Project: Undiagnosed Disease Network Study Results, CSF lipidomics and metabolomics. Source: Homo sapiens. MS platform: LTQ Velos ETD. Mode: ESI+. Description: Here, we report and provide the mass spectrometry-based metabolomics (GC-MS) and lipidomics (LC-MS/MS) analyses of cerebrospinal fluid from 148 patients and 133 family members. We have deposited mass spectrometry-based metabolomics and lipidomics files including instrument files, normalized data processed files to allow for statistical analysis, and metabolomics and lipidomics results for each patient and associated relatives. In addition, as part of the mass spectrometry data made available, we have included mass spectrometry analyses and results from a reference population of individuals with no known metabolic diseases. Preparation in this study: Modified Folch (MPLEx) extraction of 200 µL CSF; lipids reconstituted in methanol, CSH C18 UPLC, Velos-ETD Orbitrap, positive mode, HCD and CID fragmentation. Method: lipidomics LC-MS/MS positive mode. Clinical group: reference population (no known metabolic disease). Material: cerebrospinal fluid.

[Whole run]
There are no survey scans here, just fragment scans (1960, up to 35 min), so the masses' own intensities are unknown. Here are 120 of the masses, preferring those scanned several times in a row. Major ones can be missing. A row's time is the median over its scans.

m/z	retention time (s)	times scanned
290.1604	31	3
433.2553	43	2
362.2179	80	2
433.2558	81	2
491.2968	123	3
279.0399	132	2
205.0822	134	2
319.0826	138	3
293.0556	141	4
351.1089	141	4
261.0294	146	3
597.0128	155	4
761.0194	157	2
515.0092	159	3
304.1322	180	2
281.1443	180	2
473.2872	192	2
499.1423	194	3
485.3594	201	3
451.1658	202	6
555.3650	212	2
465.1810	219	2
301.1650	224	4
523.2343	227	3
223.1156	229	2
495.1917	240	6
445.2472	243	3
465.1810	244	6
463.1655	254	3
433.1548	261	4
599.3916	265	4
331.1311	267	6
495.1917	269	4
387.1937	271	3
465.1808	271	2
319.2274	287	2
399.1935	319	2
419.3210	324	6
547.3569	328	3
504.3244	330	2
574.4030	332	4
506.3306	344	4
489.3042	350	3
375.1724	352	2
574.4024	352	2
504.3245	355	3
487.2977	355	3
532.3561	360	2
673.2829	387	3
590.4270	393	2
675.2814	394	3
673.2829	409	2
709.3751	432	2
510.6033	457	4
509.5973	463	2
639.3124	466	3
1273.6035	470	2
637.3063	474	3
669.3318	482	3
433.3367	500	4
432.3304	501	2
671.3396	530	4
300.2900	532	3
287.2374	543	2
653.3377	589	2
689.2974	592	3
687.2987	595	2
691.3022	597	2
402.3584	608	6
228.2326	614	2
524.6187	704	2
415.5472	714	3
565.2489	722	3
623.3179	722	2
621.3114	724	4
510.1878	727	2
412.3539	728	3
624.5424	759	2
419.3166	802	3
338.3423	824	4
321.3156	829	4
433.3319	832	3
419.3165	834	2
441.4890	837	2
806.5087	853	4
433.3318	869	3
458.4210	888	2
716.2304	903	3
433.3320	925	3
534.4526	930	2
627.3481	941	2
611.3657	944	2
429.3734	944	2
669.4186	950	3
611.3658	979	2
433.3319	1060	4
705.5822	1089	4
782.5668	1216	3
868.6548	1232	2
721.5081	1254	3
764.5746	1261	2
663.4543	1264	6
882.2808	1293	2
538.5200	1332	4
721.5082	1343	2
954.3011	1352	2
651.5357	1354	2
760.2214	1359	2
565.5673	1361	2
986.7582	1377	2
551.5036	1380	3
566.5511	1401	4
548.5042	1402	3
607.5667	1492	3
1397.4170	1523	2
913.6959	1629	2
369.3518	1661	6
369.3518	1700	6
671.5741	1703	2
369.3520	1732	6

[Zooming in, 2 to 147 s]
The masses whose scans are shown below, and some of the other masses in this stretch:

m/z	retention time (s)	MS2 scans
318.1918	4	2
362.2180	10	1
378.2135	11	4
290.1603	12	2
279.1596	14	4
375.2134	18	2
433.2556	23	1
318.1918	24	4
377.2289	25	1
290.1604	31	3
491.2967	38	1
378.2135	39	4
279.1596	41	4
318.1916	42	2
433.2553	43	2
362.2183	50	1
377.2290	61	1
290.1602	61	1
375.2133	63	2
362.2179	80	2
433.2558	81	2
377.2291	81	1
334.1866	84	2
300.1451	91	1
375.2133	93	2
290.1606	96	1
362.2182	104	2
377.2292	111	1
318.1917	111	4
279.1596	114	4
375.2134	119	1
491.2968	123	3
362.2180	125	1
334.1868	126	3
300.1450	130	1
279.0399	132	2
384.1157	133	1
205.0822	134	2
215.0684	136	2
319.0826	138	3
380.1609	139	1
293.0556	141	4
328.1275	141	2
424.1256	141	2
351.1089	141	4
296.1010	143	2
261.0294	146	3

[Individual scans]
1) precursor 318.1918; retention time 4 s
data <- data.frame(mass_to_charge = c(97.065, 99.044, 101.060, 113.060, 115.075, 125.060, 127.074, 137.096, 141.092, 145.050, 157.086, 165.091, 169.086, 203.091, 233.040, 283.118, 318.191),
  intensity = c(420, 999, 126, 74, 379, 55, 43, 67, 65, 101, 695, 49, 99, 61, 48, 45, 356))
C15H28NO6+; most likely C15H24O6 as [M+NH4]+. No structure assigned.
Fragment ions: 97.065: C6H9O+; 99.044: C5H7O2+; 101.060: C5H9O2+; 113.060: C6H9O2+; 115.075: C6H11O2+; 125.060: C7H9O2+; 127.074: C7H11O2+; 137.096: C9H13O+; 141.092: C8H13O2+; 145.050: C6H9O4+; 157.086: C8H13O3+; 165.091: C10H13O2+; 169.086: C9H13O3+; 203.091: C9H15O5+; 318.191: precursor

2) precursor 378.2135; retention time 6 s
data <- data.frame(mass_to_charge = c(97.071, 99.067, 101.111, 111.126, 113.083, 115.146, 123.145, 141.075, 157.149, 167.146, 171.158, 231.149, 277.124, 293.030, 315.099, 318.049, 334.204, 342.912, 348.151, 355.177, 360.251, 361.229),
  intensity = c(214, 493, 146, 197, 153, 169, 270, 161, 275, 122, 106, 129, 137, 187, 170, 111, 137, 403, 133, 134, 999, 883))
Tentative composition C17H32NO8+. A better scan would help confirm this.

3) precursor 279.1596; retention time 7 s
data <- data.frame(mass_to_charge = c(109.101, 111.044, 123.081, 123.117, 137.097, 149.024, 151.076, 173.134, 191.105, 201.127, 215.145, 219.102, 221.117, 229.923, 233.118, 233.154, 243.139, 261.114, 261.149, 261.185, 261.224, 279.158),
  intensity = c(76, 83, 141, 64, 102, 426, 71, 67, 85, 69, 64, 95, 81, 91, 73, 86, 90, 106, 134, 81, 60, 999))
C16H23O4+; most likely C16H22O4 as [M+H]+. No structure assigned.
Structure candidates for C16H22O4 [M+H]+, most likely first: Dibutyl phthalate, CCCCOC(=O)c1ccccc1C(=O)OCCCC 0.16; CCC1=C2CC3(C)C(C)C(O)CC4OC43CC2OC1=O 0.04; Octyl hydrogen phthalate, CCCCCCCCOC(=O)c1ccccc1C(=O)O 0.03; something else 0.77
Fragment ions: 109.101: C8H13+; 111.044: C6H7O2+; 123.081: C8H11O+; 123.117: C9H15+; 137.097: C9H13O+; 149.024: C8H5O3+; 151.076: C9H11O2+; 201.127: C14H17O+ loss of C2H6O3; 215.145: C15H19O+ loss of CH2O2 + H2O; 219.102: C13H15O3+ loss of C3H8O; 221.117: C13H17O3+ loss of C3H6O; 233.118: C14H17O3+ loss of C2H6O; 233.154: C15H21O2+ loss of CH2O2; 243.139: C16H19O2+ loss of 2 H2O; 261.149: C16H21O3+ loss of H2O; 279.158: precursor

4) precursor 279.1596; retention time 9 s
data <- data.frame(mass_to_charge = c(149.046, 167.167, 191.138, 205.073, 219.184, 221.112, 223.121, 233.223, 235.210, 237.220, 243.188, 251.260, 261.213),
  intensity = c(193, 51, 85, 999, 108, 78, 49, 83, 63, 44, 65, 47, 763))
Tentative composition C16H23O4+. A better scan would help confirm this. Some main peaks are unassigned, so the spectrum may be mixed.

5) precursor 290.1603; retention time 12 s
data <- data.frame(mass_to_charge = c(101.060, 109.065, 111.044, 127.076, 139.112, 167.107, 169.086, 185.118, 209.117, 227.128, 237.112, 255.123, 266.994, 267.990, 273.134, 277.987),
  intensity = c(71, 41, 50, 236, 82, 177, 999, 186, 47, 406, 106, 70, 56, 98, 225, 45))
The ion is C13H24NO6+.
Fragment ions: 101.060: C5H9O2+; 109.065: C7H9O+; 111.044: C6H7O2+; 127.076: C7H11O2+; 139.112: C9H15O+; 167.107: C10H15O2+; 169.086: C9H13O3+; 185.118: C10H17O3+; 209.117: C12H17O3+; 227.128: C12H19O4+ loss of CH5NO2; 237.112: C13H17O4+ loss of 2 H2O + NH3; 255.123: C13H19O5+ loss of H2O + NH3; 273.134: C13H21O6+ loss of NH3

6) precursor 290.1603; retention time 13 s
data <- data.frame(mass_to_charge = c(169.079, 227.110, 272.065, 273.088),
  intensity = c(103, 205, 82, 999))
The ion is C13H24NO6+. A better scan would help confirm this. Some main peaks are unassigned, so the spectrum may be mixed.

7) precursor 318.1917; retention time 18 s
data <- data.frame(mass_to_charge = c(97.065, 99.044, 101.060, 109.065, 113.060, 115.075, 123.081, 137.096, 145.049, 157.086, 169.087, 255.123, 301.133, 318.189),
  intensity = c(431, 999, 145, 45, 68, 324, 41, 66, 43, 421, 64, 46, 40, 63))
C15H28NO6+; most likely C15H24O6 as [M+NH4]+. No structure assigned.
Fragment ions: 97.065: C6H9O+; 99.044: C5H7O2+; 101.060: C5H9O2+; 109.065: C7H9O+; 113.060: C6H9O2+; 115.075: C6H11O2+; 123.081: C8H11O+; 137.096: C9H13O+; 145.049: C6H9O4+; 157.086: C8H13O3+; 169.087: C9H13O3+; 255.123: C13H19O5+; 318.189: precursor

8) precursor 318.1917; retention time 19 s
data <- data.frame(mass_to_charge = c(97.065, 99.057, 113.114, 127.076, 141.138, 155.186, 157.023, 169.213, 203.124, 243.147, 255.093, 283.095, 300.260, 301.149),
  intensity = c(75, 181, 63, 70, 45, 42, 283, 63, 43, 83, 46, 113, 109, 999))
The ion is C15H28NO6+. A better scan would help confirm this.

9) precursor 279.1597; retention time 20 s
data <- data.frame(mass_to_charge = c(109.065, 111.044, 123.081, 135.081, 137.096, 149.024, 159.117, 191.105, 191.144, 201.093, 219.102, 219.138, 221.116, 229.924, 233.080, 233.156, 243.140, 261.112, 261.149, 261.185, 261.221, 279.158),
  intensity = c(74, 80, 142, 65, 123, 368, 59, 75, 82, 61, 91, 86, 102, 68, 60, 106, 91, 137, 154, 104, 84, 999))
C16H23O4+; most likely C16H22O4 as [M+H]+. No structure assigned.
Fragment ions: 109.065: C7H9O+; 111.044: C6H7O2+; 123.081: C8H11O+; 135.081: C9H11O+; 137.096: C9H13O+; 149.024: C8H5O3+; 159.117: C12H15+; 191.144: C13H19O+ loss of C3H4O3; 219.102: C13H15O3+ loss of C3H8O; 219.138: C14H19O2+ loss of C2H4O2; 221.116: C13H17O3+ loss of C3H6O; 243.140: C16H19O2+ loss of 2 H2O; 261.149: C16H21O3+ loss of H2O; 279.158: precursor

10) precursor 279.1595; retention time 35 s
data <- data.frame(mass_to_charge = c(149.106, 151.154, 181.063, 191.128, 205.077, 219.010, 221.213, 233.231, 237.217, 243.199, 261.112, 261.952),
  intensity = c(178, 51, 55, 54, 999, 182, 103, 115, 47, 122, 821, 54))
The ion is C16H23O4+. A better scan would help confirm this. Some main peaks are unassigned, so the spectrum may be mixed.

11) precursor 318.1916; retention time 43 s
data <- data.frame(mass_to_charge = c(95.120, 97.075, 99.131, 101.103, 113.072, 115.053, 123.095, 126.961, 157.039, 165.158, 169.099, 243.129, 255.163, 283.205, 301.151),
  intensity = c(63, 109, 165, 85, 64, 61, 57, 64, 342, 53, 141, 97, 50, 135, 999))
The ion is C15H28NO6+. A better scan would help confirm this.

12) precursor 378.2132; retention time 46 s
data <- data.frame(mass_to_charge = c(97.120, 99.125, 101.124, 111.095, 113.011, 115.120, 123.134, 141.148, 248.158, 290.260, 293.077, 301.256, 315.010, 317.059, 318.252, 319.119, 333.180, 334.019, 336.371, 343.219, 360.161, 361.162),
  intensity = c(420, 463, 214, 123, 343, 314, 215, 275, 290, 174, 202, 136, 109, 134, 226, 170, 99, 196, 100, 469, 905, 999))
Tentative composition C17H32NO8+. A better scan would help confirm this. Some main peaks are unassigned, so the spectrum may be mixed.

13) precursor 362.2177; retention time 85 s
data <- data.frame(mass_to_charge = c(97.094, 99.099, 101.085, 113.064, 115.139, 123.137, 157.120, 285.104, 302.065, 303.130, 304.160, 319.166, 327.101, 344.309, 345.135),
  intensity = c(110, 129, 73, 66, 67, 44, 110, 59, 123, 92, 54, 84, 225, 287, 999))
Tentative composition C17H32NO7+. A better scan would help confirm this. Some main peaks are unassigned, so the spectrum may be mixed.

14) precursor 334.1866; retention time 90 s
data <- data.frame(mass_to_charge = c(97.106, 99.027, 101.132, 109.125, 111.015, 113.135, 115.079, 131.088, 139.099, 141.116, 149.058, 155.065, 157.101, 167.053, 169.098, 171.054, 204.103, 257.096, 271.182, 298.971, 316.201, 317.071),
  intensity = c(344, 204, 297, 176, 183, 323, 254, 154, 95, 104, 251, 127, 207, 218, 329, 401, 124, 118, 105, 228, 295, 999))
Tentative composition C15H28NO7+. A better scan would help confirm this. Some main peaks are unassigned, so the spectrum may be mixed.

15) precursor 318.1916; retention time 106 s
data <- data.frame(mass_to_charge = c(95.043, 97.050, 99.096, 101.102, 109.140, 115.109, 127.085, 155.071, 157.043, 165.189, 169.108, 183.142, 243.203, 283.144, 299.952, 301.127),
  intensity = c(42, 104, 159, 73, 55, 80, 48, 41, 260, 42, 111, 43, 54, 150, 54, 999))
The ion is C15H28NO6+. A better scan would help confirm this. Some main peaks are unassigned, so the spectrum may be mixed.

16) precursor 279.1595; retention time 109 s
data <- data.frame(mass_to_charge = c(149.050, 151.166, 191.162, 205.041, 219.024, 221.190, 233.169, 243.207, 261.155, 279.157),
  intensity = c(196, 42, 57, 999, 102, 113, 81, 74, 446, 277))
The ion is C16H23O4+. A better scan would help confirm this. Some main peaks are unassigned, so the spectrum may be mixed.

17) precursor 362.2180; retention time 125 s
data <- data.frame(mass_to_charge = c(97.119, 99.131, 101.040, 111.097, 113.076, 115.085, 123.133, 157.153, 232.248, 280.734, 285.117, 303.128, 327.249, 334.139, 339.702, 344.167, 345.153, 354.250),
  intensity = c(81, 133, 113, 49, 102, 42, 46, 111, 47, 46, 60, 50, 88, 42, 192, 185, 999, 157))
Tentative composition C17H32NO7+. A better scan would help confirm this. Some main peaks are unassigned, so the spectrum may be mixed.

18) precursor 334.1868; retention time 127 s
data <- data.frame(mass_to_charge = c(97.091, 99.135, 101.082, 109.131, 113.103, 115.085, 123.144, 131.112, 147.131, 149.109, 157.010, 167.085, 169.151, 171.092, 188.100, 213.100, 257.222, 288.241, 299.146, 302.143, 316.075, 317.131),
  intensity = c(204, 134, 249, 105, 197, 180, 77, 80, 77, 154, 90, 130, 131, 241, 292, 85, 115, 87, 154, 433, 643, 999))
Fragments with one fitting formula: 171.092 C11H11N2+, 101.082 C3H9N4+.

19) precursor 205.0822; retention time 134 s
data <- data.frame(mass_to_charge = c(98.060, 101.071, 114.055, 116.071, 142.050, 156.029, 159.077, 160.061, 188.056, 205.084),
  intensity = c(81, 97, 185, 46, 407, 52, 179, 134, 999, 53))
C7H13N2O5+; most likely C7H12N2O5 as [M+H]+. No structure assigned. Likely class: Carboxylic acids and derivatives.
Fragment ions: 98.060: C5H8NO+; 101.071: C4H9N2O+; 114.055: C5H8NO2+ loss of C2H5NO3; 116.071: C5H10NO2+ loss of C2H3NO3; 142.050: C6H8NO3+ loss of CH5NO2; 156.029: C6H6NO4+; 159.077: C6H11N2O3+ loss of CH2O2; 160.061: C6H10NO4+ loss of CH3NO; 188.056: C7H10NO5+ loss of NH3; 205.084: precursor

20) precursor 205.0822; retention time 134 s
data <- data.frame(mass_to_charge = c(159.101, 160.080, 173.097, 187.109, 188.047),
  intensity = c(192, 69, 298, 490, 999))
The ion is C7H13N2O5+. A better scan would help confirm this. Some main peaks are unassigned, so the spectrum may be mixed.

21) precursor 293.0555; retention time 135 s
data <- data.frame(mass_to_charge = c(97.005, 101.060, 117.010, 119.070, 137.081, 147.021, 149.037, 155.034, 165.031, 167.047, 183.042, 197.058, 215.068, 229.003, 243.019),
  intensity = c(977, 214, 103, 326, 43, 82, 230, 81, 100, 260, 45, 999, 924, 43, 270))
Formula candidates: C7H19O8P2+ 0.46. Fragments with one fitting formula: 119.070 C5H11O3+.

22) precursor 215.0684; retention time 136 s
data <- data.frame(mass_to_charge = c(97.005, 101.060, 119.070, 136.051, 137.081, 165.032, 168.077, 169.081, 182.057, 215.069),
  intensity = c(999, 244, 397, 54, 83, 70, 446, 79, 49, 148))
Tentative composition C6H16O6P+. Likely class: Organic phosphonic acids and derivatives.
Fragment ions: 97.005: CH6O3P+; 101.060: C5H9O2+; 119.070: C5H11O3+ loss of CH5O3P; 165.032: C5H10O4P+; 215.069: precursor

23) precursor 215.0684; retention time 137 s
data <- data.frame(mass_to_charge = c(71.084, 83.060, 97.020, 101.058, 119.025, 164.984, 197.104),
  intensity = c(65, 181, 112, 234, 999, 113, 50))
Formula candidates: C6H16O6P+ 0.27. Fragments with one fitting formula: 83.060 C4H7N2+.

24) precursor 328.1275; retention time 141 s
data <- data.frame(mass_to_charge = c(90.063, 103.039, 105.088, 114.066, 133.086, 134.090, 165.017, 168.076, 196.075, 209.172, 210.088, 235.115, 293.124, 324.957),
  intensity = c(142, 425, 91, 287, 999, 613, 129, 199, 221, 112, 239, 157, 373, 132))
Fragments with one fitting formula: 168.076 C7H10N3O2+, 133.086 C6H13O3+, 103.039 C4H7O3+. Often a marker: 133.086 (polyethylene glycol unit); isomers are possible.

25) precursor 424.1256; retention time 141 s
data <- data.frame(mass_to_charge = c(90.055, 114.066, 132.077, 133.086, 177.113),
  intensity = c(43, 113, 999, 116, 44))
No confident match or formula.

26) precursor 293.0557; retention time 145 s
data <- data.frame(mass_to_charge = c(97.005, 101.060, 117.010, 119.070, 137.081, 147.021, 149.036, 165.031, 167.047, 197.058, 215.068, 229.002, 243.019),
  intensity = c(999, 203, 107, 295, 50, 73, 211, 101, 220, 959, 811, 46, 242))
Formula candidates: C7H19O8P2+ 0.29. Fragments with one fitting formula: 119.070 C5H11O3+.

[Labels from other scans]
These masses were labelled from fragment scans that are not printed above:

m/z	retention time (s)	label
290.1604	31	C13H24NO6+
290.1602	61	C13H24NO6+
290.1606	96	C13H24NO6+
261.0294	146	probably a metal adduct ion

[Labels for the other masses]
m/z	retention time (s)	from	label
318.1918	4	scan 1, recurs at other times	probably C15H24O6 [M+NH4]+ (perhaps background, or a peak's tail)
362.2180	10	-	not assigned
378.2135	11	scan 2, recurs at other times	tentatively C17H32NO8+ (perhaps background, or a peak's tail)
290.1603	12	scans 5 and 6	C13H24NO6+
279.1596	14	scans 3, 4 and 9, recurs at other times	probably C16H22O4 [M+H]+ (perhaps background, or a peak's tail)
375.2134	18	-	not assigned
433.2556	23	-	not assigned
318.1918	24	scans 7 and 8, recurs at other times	probably C15H24O6 [M+NH4]+ (perhaps background, or a peak's tail)
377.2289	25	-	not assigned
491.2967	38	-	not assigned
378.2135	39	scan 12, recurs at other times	tentatively C17H32NO8+ (the spectrum may be mixed) (perhaps background, or a peak's tail)
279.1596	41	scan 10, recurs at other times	probably C16H23O4+ (the spectrum may be mixed) (perhaps background, or a peak's tail)
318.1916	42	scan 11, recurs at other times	probably C15H28NO6+ (perhaps background, or a peak's tail)
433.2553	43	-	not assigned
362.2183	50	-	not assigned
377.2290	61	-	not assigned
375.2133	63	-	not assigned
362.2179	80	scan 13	tentatively C17H32NO7+ (the spectrum may be mixed)
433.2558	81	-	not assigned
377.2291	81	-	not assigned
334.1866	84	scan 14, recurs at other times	tentatively C15H28NO7+ (the spectrum may be mixed) (perhaps background, or a peak's tail)
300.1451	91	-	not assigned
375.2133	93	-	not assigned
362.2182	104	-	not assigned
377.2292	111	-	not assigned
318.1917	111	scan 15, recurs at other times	probably C15H28NO6+ (the spectrum may be mixed) (perhaps background, or a peak's tail)
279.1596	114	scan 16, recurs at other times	probably C16H23O4+ (the spectrum may be mixed) (perhaps background, or a peak's tail)
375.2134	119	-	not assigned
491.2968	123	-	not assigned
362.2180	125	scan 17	tentatively C17H32NO7+ (the spectrum may be mixed)
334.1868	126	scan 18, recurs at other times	not assigned (perhaps background, or a peak's tail)
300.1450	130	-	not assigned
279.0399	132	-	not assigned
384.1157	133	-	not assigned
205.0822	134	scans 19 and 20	probably C7H12N2O5 [M+H]+
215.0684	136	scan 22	tentatively C6H16O6P+
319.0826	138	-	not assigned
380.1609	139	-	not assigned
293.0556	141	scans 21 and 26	not assigned
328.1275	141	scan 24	not assigned
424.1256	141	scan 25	not assigned
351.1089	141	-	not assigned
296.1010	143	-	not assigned